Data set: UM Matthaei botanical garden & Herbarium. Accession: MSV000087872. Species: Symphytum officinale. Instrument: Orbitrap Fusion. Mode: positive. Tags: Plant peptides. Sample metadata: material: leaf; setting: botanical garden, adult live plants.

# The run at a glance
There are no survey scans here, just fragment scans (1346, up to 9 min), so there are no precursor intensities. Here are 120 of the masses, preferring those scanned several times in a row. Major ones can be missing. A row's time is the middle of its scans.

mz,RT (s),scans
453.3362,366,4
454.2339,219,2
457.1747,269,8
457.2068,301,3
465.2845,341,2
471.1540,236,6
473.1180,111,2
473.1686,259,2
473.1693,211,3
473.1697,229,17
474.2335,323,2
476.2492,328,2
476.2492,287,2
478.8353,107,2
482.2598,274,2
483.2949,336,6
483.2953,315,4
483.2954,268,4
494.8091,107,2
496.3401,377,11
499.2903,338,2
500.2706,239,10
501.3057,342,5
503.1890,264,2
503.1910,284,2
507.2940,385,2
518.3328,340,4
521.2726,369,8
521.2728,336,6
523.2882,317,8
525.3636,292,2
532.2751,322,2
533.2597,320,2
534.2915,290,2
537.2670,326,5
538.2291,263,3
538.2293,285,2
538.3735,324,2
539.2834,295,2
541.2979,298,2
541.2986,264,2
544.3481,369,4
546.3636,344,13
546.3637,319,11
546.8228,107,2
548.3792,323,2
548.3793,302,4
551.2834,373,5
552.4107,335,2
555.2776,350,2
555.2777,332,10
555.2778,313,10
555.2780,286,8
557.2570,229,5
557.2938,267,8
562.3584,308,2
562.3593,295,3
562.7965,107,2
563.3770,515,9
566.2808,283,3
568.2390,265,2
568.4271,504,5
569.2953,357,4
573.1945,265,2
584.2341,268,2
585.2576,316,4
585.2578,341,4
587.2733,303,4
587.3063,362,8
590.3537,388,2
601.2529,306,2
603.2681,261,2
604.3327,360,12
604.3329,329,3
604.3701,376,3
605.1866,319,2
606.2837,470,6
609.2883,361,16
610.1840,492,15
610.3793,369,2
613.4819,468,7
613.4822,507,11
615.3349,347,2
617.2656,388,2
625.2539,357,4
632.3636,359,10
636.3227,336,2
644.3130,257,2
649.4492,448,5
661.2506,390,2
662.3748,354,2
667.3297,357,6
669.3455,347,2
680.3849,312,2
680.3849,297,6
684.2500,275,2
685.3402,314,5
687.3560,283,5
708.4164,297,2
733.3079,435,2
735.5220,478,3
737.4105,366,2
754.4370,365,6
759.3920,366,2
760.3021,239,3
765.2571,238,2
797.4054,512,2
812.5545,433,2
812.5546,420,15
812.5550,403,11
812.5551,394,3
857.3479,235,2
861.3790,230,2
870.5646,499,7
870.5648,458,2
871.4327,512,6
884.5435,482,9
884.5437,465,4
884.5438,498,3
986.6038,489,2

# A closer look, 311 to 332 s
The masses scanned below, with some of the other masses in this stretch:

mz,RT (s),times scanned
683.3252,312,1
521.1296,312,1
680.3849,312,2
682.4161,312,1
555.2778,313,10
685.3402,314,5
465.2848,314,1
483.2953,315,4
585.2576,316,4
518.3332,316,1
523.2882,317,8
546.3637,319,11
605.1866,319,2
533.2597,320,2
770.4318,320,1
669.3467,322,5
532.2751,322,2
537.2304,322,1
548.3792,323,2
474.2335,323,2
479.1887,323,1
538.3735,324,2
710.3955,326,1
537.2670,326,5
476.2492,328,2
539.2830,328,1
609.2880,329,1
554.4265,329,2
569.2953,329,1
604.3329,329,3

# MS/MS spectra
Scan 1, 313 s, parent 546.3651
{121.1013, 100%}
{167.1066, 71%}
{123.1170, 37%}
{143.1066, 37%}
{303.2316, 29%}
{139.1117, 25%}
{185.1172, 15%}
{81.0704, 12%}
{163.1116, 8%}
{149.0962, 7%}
Best ion formula, uncertain: C28H52NO9+. (p = 0.51).
Peak formulas, by exact mass:
  81.0704 C6H9+
  121.1013 C9H13+
  123.1170 C9H15+
  139.1117 C9H15O+
  143.1066 C8H15O2+
  149.0962 C10H13O+
  163.1116 C11H15O+
  167.1066 C10H15O2+
  185.1172 C10H17O3+

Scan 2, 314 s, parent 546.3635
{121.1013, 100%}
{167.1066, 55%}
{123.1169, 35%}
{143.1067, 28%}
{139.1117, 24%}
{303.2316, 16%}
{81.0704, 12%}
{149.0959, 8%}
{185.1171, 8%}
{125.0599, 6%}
Best ion formula, uncertain: C28H52NO9+. (p = 0.51).
Peak formulas, by exact mass:
  81.0704 C6H9+
  121.1013 C9H13+
  123.1169 C9H15+
  125.0599 C7H9O2+
  139.1117 C9H15O+
  143.1067 C8H15O2+
  149.0959 C10H13O+
  167.1066 C10H15O2+
  185.1171 C10H17O3+

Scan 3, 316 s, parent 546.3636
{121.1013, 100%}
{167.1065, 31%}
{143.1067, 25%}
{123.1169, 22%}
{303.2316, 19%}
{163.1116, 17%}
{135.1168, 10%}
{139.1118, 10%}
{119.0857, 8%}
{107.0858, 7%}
Best ion formula, uncertain: C28H52NO9+. (p = 0.51).
Peak formulas, by exact mass:
  107.0858 C8H11+
  119.0857 C9H11+
  121.1013 C9H13+
  123.1169 C9H15+
  135.1168 C10H15+
  139.1118 C9H15O+
  143.1067 C8H15O2+
  163.1116 C11H15O+
  167.1065 C10H15O2+

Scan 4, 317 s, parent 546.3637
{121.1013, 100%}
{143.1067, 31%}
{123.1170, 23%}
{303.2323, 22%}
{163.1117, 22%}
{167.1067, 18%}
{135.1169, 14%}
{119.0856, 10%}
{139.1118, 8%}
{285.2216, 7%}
Best ion formula, uncertain: C28H52NO9+. (p = 0.51).
Peak formulas, by exact mass:
  119.0856 C9H11+
  121.1013 C9H13+
  123.1170 C9H15+
  135.1169 C10H15+
  139.1118 C9H15O+
  143.1067 C8H15O2+
  163.1117 C11H15O+
  167.1067 C10H15O2+
  285.2216 C20H29O+

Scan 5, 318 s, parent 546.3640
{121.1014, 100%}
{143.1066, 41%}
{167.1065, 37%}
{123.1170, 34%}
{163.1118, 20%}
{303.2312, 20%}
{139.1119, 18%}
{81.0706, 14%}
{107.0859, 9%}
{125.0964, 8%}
Best ion formula, uncertain: C28H52NO9+. (p = 0.51).
Peak formulas, by exact mass:
  81.0706 C6H9+
  107.0859 C8H11+
  121.1014 C9H13+
  123.1170 C9H15+
  125.0964 C8H13O+
  139.1119 C9H15O+
  143.1066 C8H15O2+
  163.1118 C11H15O+
  167.1065 C10H15O2+

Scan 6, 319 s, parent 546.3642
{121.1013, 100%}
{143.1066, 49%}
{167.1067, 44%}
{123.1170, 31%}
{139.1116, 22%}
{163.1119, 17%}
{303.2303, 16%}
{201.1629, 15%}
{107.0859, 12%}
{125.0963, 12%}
Best ion formula, uncertain: C28H52NO9+. (p = 0.51).
Peak formulas, by exact mass:
  107.0859 C8H11+
  121.1013 C9H13+
  123.1170 C9H15+
  125.0963 C8H13O+
  139.1116 C9H15O+
  143.1066 C8H15O2+
  163.1119 C11H15O+
  167.1067 C10H15O2+

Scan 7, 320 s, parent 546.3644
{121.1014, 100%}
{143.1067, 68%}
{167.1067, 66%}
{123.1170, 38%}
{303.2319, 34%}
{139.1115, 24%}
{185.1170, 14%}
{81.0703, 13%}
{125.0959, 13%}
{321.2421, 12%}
Best ion formula, uncertain: C28H52NO9+. (p = 0.51).
Peak formulas, by exact mass:
  81.0703 C6H9+
  121.1014 C9H13+
  123.1170 C9H15+
  125.0959 C8H13O+
  139.1115 C9H15O+
  143.1067 C8H15O2+
  167.1067 C10H15O2+
  185.1170 C10H17O3+
  321.2421 C20H33O3+

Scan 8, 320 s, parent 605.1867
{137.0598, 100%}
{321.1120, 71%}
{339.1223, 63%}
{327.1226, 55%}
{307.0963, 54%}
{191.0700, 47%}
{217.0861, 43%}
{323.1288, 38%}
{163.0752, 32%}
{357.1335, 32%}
Likely formula C29H32O14 ([M+H]+, ion C29H33O14+). (p = 0.83).
Peak formulas, by exact mass:
  137.0598 C8H9O2+
  163.0752 C10H11O2+
  191.0700 C11H11O3+
  217.0861 C13H13O3+
  307.0963 C19H15O4+
  321.1120 C20H17O4+
  323.1288 C20H19O4+
  327.1226 C19H19O5+
  339.1223 C20H19O5+
  357.1335 C20H21O6+

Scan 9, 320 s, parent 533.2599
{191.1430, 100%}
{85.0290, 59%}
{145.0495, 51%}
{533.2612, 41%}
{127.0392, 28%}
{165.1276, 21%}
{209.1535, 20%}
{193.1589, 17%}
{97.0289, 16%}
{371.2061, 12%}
Ion formula C25H41O12+; adduct and structure open. (p = 0.98).
Peak formulas, by exact mass:
  85.0290 C4H5O2+
  97.0289 C5H5O2+
  127.0392 C6H7O3+
  145.0495 C6H9O4+
  165.1276 C11H17O+
  191.1430 C13H19O+
  193.1589 C13H21O+
  209.1535 C13H21O2+
  371.2061 C19H31O7+
  533.2612 C25H41O12+ precursor

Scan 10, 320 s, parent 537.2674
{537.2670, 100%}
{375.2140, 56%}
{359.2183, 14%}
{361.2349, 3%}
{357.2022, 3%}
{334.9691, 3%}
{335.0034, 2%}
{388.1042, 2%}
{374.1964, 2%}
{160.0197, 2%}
Likely formula C26H42O10 ([M+Na]+, ion C26H42NaO10+). (p = 0.94).
Peak formulas, by exact mass:
  357.2022 C20H30NaO4+
  359.2183 C20H32NaO4+
  361.2349 C20H34NaO4+
  375.2140 C20H32NaO5+
  537.2670 C26H42NaO10+ precursor

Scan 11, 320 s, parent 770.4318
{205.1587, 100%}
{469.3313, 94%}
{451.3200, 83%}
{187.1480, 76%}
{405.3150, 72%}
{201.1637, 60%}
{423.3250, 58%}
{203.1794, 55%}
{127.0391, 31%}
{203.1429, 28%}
Likely formula C39H60O14 ([M+NH4]+, ion C39H64NO14+). (p = 0.98).
Peak formulas, by exact mass:
  127.0391 C6H7O3+
  187.1480 C14H19+
  201.1637 C15H21+
  203.1429 C14H19O+
  203.1794 C15H23+
  205.1587 C14H21O+
  405.3150 C29H41O+
  423.3250 C29H43O2+
  451.3200 C30H43O3+
  469.3313 C30H45O4+

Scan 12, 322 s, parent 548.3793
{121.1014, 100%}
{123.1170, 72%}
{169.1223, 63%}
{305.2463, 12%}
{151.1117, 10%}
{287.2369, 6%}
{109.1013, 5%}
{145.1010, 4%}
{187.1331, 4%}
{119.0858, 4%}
Best ion formula, uncertain: C28H54NO9+. This ion alone may not settle the call. (p = 0.87).
Peak formulas, by exact mass:
  109.1013 C8H13+
  121.1014 C9H13+
  123.1170 C9H15+
  145.1010 C11H13+
  151.1117 C10H15O+
  169.1223 C10H17O2+
  287.2369 C20H31O+

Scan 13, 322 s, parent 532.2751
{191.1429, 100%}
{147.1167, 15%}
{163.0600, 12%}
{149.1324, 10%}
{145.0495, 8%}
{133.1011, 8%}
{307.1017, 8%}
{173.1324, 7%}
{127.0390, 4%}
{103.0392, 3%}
Likely formula C25H38O11 ([M+NH4]+, ion C25H42NO11+). (p = 0.99).
Candidates for C25H38O11 [M+NH4]+, with the chance of each:
  13% CC1=CC(=O)CC(C)(C)C1C=CC(C)OC1OC(CO)C(O)C(OC(=O)CC(C)(O)CC(=O)O)C1O (in silico)
  7% CC1=CC(=O)CC(C)(C)C1C=CC(C)OC1OC(COC(=O)CC(C)(O)CC(=O)O)C(O)C(O)C1O (in silico)
  80% something else
Peak formulas, by exact mass:
  127.0390 C6H7O3+
  133.1011 C10H13+
  145.0495 C6H9O4+
  147.1167 C11H15+
  149.1324 C11H17+
  163.0600 C6H11O5+
  173.1324 C13H17+
  191.1429 C13H19O+
  307.1017 C12H19O9+

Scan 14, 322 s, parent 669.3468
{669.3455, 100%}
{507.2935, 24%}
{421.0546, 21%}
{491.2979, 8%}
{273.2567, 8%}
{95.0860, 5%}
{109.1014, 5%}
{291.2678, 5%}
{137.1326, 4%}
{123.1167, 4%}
Best ion formula, uncertain: C42H45N4O4+. This scan alone may not settle the call. (p = 0.69).
Candidates for C42H44N4O4 [M+H]+, with the chance of each:
  10% CCC12C=CCN3CCC4(C(=C(C(=O)OC)C1)Nc1ccc(C5CC67c8ccccc8NC68C=CC6(C=CCN5C67)CC8C(=O)OC)cc14)C32 (in silico)
  90% something else
Peak formulas, by exact mass:
  95.0860 C7H11+
  109.1014 C8H13+
  123.1167 C9H15+
  137.1326 C10H17+
  273.2567 C20H33+
  507.2935 C38H37N+•
  669.3455 C42H45N4O4+ precursor

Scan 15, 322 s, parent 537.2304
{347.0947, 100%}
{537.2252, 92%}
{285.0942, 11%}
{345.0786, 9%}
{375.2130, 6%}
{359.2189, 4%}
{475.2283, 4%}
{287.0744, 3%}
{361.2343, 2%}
Comes out with scan 13, and together they fit one molecule, C25H38O11, as [M+NH4]+ there and [M+Na]+ here. From this scan alone: Candidate ion formulas, none certain: C25H38NaO11+, score 0.54. The first would be C25H38O11 as [M+Na]+. If C25H38NaO11+: assigned ions: 375.2130 C20H32NaO5+, 359.2189 C20H32NaO4+, 347.0947 C12H20NaO10+, 345.0786 C12H18NaO10+, 285.0942 C11H18NaO7+.

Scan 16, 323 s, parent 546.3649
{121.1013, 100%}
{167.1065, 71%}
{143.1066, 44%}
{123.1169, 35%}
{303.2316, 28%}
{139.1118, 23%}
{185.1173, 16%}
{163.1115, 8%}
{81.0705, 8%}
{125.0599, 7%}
Best ion formula, uncertain: C28H52NO9+. (p = 0.51).
Peak formulas, by exact mass:
  81.0705 C6H9+
  121.1013 C9H13+
  123.1169 C9H15+
  125.0599 C7H9O2+
  139.1118 C9H15O+
  143.1066 C8H15O2+
  163.1115 C11H15O+
  167.1065 C10H15O2+
  185.1173 C10H17O3+

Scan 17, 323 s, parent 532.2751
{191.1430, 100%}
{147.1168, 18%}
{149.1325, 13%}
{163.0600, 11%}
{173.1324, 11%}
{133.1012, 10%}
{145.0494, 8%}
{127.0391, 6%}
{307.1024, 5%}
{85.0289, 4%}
Likely formula C25H38O11 ([M+NH4]+, ion C25H42NO11+). (p = 0.99).
Candidates for C25H38O11 [M+NH4]+, with the chance of each:
  13% CC1=CC(=O)CC(C)(C)C1C=CC(C)OC1OC(CO)C(O)C(OC(=O)CC(C)(O)CC(=O)O)C1O (in silico)
  7% CC1=CC(=O)CC(C)(C)C1C=CC(C)OC1OC(COC(=O)CC(C)(O)CC(=O)O)C(O)C(O)C1O (in silico)
  80% something else
Peak formulas, by exact mass:
  127.0391 C6H7O3+
  133.1012 C10H13+
  145.0494 C6H9O4+
  147.1168 C11H15+
  149.1325 C11H17+
  163.0600 C6H11O5+
  173.1324 C13H17+
  191.1430 C13H19O+
  307.1024 C12H19O9+

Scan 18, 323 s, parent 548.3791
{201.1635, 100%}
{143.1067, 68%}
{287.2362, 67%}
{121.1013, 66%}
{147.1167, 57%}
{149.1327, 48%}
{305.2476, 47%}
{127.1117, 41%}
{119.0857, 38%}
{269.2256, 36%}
Best ion formula, uncertain: C28H54NO9+. This ion alone may not settle the call. (p = 0.54).
Peak formulas, by exact mass:
  119.0857 C9H11+
  121.1013 C9H13+
  127.1117 C8H15O+
  143.1067 C8H15O2+
  147.1167 C11H15+
  149.1327 C11H17+
  201.1635 C15H21+
  269.2256 C20H29+
  287.2362 C20H31O+

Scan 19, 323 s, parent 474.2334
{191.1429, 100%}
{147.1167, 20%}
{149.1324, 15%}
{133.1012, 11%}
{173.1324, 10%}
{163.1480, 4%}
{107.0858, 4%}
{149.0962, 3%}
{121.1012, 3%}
Likely formula C22H32O10 ([M+NH4]+, ion C22H36NO10+). (p = 0.96).
Peak formulas, by exact mass:
  133.1012 C10H13+
  147.1167 C11H15+
  149.1324 C11H17+
  163.1480 C12H19+
  173.1324 C13H17+
  191.1429 C13H19O+

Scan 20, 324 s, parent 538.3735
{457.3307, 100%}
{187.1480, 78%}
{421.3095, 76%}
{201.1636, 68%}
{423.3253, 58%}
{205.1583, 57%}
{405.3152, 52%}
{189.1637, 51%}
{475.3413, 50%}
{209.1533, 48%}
Likely formula C30H48O7 ([M+NH4]+, ion C30H52NO7+). (p = 1.00).
Peak formulas, by exact mass:
  187.1480 C14H19+
  189.1637 C14H21+
  201.1636 C15H21+
  205.1583 C14H21O+
  209.1533 C13H21O2+
  405.3152 C29H41O+
  421.3095 C29H41O2+
  423.3253 C29H43O2+
  457.3307 C29H45O4+
  475.3413 C29H47O5+ (loss of CH5NO2)

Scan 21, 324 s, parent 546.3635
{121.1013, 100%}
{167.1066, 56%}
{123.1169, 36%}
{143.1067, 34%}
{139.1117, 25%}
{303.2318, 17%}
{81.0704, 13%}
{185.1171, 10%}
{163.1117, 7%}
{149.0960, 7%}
Best ion formula, uncertain: C28H52NO9+. (p = 0.51).
Peak formulas, by exact mass:
  81.0704 C6H9+
  121.1013 C9H13+
  123.1169 C9H15+
  139.1117 C9H15O+
  143.1067 C8H15O2+
  149.0960 C10H13O+
  163.1117 C11H15O+
  167.1066 C10H15O2+
  185.1171 C10H17O3+

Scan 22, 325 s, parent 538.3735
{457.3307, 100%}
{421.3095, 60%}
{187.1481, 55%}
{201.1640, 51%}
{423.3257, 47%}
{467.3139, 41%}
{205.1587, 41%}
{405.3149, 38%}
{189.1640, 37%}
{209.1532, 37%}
Likely formula C30H48O7 ([M+NH4]+, ion C30H52NO7+). (p = 1.00).
Peak formulas, by exact mass:
  187.1481 C14H19+
  189.1640 C14H21+
  201.1640 C15H21+
  205.1587 C14H21O+
  209.1532 C13H21O2+
  405.3149 C29H41O+
  421.3095 C29H41O2+
  423.3257 C29H43O2+
  457.3307 C29H45O4+
  467.3139 C30H43O4+

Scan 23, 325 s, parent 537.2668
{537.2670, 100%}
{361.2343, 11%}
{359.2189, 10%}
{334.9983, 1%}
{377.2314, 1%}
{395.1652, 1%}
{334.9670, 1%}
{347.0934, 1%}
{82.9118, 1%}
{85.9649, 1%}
Likely formula C26H42O10 ([M+Na]+, ion C26H42NaO10+). (p = 0.75).
Peak formulas, by exact mass:
  347.0934 C12H20NaO10+
  359.2189 C20H32NaO4+
  361.2343 C20H34NaO4+
  537.2670 C26H42NaO10+ precursor

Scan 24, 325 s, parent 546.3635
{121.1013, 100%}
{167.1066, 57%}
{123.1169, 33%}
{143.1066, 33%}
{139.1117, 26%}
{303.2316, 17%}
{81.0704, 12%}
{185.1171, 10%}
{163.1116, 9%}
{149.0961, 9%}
Best ion formula, uncertain: C28H52NO9+. (p = 0.51).
Peak formulas, by exact mass:
  81.0704 C6H9+
  121.1013 C9H13+
  123.1169 C9H15+
  139.1117 C9H15O+
  143.1066 C8H15O2+
  149.0961 C10H13O+
  163.1116 C11H15O+
  167.1066 C10H15O2+
  185.1171 C10H17O3+

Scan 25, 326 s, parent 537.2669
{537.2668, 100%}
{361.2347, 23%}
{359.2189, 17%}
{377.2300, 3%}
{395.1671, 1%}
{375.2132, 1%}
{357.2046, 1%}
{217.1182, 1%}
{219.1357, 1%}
Likely formula C26H42O10 ([M+Na]+, ion C26H42NaO10+). (p = 0.77).
Peak formulas, by exact mass:
  359.2189 C20H32NaO4+
  361.2347 C20H34NaO4+
  377.2300 C20H34NaO5+
  395.1671 C18H28NaO8+
  537.2668 C26H42NaO10+ precursor

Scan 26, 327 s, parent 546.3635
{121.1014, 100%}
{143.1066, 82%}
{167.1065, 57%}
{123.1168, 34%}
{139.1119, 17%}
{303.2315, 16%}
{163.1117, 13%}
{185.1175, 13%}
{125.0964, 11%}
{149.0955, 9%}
Best ion formula, uncertain: C28H52NO9+. (p = 0.51).
Peak formulas, by exact mass:
  121.1014 C9H13+
  123.1168 C9H15+
  125.0964 C8H13O+
  139.1119 C9H15O+
  143.1066 C8H15O2+
  149.0955 C10H13O+
  163.1117 C11H15O+
  167.1065 C10H15O2+
  185.1175 C10H17O3+

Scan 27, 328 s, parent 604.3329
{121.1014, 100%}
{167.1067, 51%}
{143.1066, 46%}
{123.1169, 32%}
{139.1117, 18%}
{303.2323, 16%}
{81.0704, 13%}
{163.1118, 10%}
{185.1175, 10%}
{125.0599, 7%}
Candidate ion formulas, none certain: C29H50NO12+, score 0.66. If C29H50NO12+: assigned product ions: 303.2323 C20H31O2+, 185.1175 C10H17O3+, 167.1067 C10H15O2+, 163.1118 C11H15O+, 143.1066 C8H15O2+, 139.1117 C9H15O+, 125.0599 C7H9O2+, 123.1169 C9H15+, 121.1014 C9H13+, 81.0704 C6H9+.

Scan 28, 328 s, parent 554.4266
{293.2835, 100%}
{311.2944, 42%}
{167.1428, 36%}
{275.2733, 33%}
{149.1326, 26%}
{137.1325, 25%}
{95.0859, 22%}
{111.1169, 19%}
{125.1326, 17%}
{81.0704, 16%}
Likely formula C28H56O9 ([M+NH4]+, ion C28H60NO9+). (p = 0.79).
Peak formulas, by exact mass:
  81.0704 C6H9+
  95.0859 C7H11+
  111.1169 C8H15+
  125.1326 C9H17+
  137.1325 C10H17+
  149.1326 C11H17+
  167.1428 C11H19O+
  275.2733 C20H35+
  293.2835 C20H37O+

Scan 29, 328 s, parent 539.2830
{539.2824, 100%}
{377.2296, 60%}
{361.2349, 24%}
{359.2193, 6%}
Likely formula C26H44O10 ([M+Na]+, ion C26H44NaO10+). This scan alone may not settle the call. (p = 0.75).
Peak formulas, by exact mass:
  359.2193 C20H32NaO4+
  361.2349 C20H34NaO4+
  377.2296 C20H34NaO5+
  539.2824 C26H44NaO10+ precursor

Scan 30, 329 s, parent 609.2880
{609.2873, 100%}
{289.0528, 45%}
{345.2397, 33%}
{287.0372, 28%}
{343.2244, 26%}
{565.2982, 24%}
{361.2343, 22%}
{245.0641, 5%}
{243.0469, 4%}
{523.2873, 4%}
Likely formula C29H46O12 ([M+Na]+, ion C29H46NaO12+). (p = 0.85).
Peak formulas, by exact mass:
  243.0469 C8H12NaO7+
  245.0641 C8H14NaO7+
  287.0372 C9H12NaO9+
  289.0528 C9H14NaO9+
  343.2244 C20H32NaO3+
  345.2397 C20H34NaO3+
  361.2343 C20H34NaO4+
  523.2873 C26H44NaO9+ (loss of C3H2O3)
  565.2982 C28H46NaO10+ (loss of CO2)
  609.2873 C29H46NaO12+ precursor

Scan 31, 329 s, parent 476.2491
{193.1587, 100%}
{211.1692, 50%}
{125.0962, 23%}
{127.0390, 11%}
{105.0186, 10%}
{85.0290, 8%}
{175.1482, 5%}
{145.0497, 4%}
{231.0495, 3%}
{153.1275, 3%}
Likely formula C22H34O10 ([M+NH4]+, ion C22H38NO10+). (p = 0.95).
Candidates for C22H34O10 [M+NH4]+, with the chance of each:
  30% CC1=CC(=O)CC(C)(C)C1CCC(C)OC1OC(COC(=O)CC(=O)O)C(O)C(O)C1O
  70% something else
Peak formulas, by exact mass:
  85.0290 C4H5O2+
  105.0186 C3H5O4+
  125.0962 C8H13O+
  127.0390 C6H7O3+
  145.0497 C6H9O4+
  175.1482 C13H19+
  193.1587 C13H21O+
  211.1692 C13H23O2+

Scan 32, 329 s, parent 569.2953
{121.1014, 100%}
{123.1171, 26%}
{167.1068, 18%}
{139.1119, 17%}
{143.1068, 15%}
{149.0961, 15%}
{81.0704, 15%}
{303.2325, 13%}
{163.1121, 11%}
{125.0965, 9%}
Ion formula C29H45O11+; adduct and structure open. (p = 0.95).
Peak formulas, by exact mass:
  81.0704 C6H9+
  121.1014 C9H13+
  123.1171 C9H15+
  125.0965 C8H13O+
  139.1119 C9H15O+
  143.1068 C8H15O2+
  149.0961 C10H13O+
  163.1121 C11H15O+
  167.1068 C10H15O2+
  303.2325 C20H31O2+

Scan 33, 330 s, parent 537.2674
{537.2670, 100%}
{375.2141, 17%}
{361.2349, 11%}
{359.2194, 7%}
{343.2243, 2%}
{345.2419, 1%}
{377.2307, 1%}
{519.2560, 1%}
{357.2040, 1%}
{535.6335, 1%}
Likely formula C26H42O10 ([M+Na]+, ion C26H42NaO10+). (p = 0.93).
Peak formulas, by exact mass:
  343.2243 C20H32NaO3+
  359.2194 C20H32NaO4+
  361.2349 C20H34NaO4+
  375.2141 C20H32NaO5+
  519.2560 C26H40NaO9+ (loss of H2O)
  537.2670 C26H42NaO10+ precursor

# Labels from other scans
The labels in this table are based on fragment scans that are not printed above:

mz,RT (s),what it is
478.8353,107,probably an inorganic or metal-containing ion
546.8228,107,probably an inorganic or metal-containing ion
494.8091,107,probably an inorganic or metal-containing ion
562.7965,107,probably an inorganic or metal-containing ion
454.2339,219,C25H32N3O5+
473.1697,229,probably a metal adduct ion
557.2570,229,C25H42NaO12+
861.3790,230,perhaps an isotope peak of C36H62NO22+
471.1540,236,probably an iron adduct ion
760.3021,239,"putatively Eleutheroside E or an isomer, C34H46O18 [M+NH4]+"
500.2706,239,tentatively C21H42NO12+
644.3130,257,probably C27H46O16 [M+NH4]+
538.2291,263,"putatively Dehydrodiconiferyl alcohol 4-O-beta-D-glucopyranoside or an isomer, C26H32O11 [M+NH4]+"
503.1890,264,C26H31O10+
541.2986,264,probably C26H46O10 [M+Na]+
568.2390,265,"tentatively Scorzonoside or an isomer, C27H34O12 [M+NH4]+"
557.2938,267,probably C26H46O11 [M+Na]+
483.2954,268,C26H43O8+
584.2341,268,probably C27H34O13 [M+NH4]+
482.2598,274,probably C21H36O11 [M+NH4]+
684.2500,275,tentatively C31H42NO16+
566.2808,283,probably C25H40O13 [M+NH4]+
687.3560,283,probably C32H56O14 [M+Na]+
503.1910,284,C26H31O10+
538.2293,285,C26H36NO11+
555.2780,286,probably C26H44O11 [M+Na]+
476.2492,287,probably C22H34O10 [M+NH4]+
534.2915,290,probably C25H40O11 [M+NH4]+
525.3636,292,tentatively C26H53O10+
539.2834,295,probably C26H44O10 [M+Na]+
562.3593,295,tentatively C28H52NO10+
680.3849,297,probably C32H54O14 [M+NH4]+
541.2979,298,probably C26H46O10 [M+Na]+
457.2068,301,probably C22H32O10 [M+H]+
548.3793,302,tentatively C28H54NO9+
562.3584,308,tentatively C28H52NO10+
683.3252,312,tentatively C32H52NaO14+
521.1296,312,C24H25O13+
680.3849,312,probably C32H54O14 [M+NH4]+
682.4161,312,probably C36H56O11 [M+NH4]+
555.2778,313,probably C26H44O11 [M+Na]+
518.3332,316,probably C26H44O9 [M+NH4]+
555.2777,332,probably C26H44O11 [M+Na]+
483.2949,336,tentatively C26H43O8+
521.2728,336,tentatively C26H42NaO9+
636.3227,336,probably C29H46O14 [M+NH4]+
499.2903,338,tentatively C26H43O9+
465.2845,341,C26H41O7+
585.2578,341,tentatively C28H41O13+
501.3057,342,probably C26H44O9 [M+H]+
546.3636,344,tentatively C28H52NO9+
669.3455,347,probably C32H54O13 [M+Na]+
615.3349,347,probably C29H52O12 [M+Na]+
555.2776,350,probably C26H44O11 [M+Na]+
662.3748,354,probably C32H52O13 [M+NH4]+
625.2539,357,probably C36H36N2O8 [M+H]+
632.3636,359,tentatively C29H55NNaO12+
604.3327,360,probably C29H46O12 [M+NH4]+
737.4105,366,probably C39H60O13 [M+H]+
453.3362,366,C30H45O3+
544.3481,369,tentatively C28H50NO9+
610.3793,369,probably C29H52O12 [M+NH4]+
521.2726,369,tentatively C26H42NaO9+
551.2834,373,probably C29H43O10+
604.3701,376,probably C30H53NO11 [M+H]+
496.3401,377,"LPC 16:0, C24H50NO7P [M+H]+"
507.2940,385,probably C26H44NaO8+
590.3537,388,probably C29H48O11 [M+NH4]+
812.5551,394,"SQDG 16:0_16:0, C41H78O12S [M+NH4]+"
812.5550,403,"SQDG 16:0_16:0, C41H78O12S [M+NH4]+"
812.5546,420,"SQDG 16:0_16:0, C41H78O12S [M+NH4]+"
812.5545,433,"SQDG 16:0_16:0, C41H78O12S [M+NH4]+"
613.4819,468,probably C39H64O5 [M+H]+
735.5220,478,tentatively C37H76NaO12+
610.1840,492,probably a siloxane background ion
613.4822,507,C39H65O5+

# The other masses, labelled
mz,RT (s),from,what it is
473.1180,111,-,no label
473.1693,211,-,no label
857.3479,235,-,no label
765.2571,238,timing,probably [M+Na]+ of the molecule that gives 760.3021 (putatively Eleutheroside E or an isomer)
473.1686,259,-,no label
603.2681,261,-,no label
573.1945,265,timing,probably [M+Na]+ of the molecule that gives 568.2390 (tentatively Scorzonoside or an isomer)
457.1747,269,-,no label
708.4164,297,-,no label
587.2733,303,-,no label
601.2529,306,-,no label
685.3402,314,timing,probably [M+Na]+ of the molecule that gives 680.3849 (C32H54O14)
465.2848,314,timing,probably [M+H-2H2O]+ of the molecule that gives 518.3332 (C26H44O9)
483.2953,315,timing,probably [M+H-H2O]+ of the molecule that gives 518.3332 (C26H44O9)
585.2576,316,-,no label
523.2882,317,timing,probably [M+Na]+ of the molecule that gives 518.3332 (C26H44O9)
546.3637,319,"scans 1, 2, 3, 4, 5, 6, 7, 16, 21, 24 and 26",tentatively C28H52NO9+
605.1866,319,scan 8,probably C29H32O14 [M+H]+
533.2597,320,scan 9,C25H41O12+
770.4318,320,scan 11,probably C39H60O14 [M+NH4]+
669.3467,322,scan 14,tentatively C42H45N4O4+
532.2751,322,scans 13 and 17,probably C25H38O11 [M+NH4]+
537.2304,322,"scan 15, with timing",probably [M+Na]+ of the molecule that gives 532.2751 (C25H38O11)
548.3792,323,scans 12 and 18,tentatively C28H54NO9+
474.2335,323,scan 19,probably C22H32O10 [M+NH4]+
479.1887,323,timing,probably [M+Na]+ of the molecule that gives 474.2335 (C22H32O10)
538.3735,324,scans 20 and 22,probably C30H48O7 [M+NH4]+
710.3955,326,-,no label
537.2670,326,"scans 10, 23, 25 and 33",probably C26H42O10 [M+Na]+
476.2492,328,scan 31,probably C22H34O10 [M+NH4]+
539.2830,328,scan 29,probably C26H44O10 [M+Na]+
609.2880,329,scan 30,probably C29H46O12 [M+Na]+
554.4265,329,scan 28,probably C28H56O9 [M+NH4]+
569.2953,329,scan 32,C29H45O11+
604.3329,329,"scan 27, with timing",probably [M+NH4]+ of the molecule that gives 609.2880 (C29H46O12)
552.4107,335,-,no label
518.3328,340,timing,probably [M+NH4]+ of the molecule that gives 501.3057 (C26H44O9)
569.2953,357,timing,probably [M+H-H2O]+ of the molecule that gives 604.3327 (C29H46O12)
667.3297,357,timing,probably [M+Na]+ of the molecule that gives 662.3748 (C32H52O13)
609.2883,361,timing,probably [M+Na]+ of the molecule that gives 604.3327 (C29H46O12)
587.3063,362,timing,probably [M+H]+ of the molecule that gives 604.3327 (C29H46O12)
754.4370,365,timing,probably [M+NH4]+ of the molecule that gives 737.4105 (C39H60O13)
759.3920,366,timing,probably [M+Na]+ of the molecule that gives 737.4105 (C39H60O13)
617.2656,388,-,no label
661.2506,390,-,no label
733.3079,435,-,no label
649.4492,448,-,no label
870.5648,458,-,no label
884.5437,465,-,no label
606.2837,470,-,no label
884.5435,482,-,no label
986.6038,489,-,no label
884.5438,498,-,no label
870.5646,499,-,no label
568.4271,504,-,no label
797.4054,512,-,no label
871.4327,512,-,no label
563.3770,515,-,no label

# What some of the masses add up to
- At 239 s, 2 masses probably come from one molecule, putatively Eleutheroside E or an isomer (C34H46O18): 760.3021 [M+NH4]+ and 765.2571 [M+Na]+.
- At 265 s, 2 masses probably come from one molecule, tentatively Scorzonoside or an isomer (C27H34O12): 568.2390 [M+NH4]+ and 573.1945 [M+Na]+.
- At 312 s, 2 masses probably come from one molecule, C32H54O14: 680.3849 [M+NH4]+ and 685.3402 [M+Na]+.
- At 316 s, 4 masses probably come from one molecule, C26H44O9: 518.3332 [M+NH4]+, 523.2882 [M+Na]+, 483.2953 [M+H-H2O]+ and 465.2848 [M+H-2H2O]+.
- At 322 s, 2 masses probably come from one molecule, C25H38O11: 532.2751 [M+NH4]+ and 537.2304 [M+Na]+.
- At 323 s, 2 masses probably come from one molecule, C22H32O10: 474.2335 [M+NH4]+ and 479.1887 [M+Na]+.
- At 329 s, 2 masses probably come from one molecule, C29H46O12: 609.2880 [M+Na]+ and 604.3329 [M+NH4]+.
- At 342 s, 2 masses probably come from one molecule, C26H44O9: 501.3057 [M+H]+ and 518.3328 [M+NH4]+.
- At 354 s, 2 masses probably come from one molecule, C32H52O13: 662.3748 [M+NH4]+ and 667.3297 [M+Na]+.
- At 360 s, 4 masses probably come from one molecule, C29H46O12: 604.3327 [M+NH4]+, 587.3063 [M+H]+, 609.2883 [M+Na]+ and 569.2953 [M+H-H2O]+.
- At 366 s, 3 masses probably come from one molecule, C39H60O13: 737.4105 [M+H]+, 759.3920 [M+Na]+ and 754.4370 [M+NH4]+.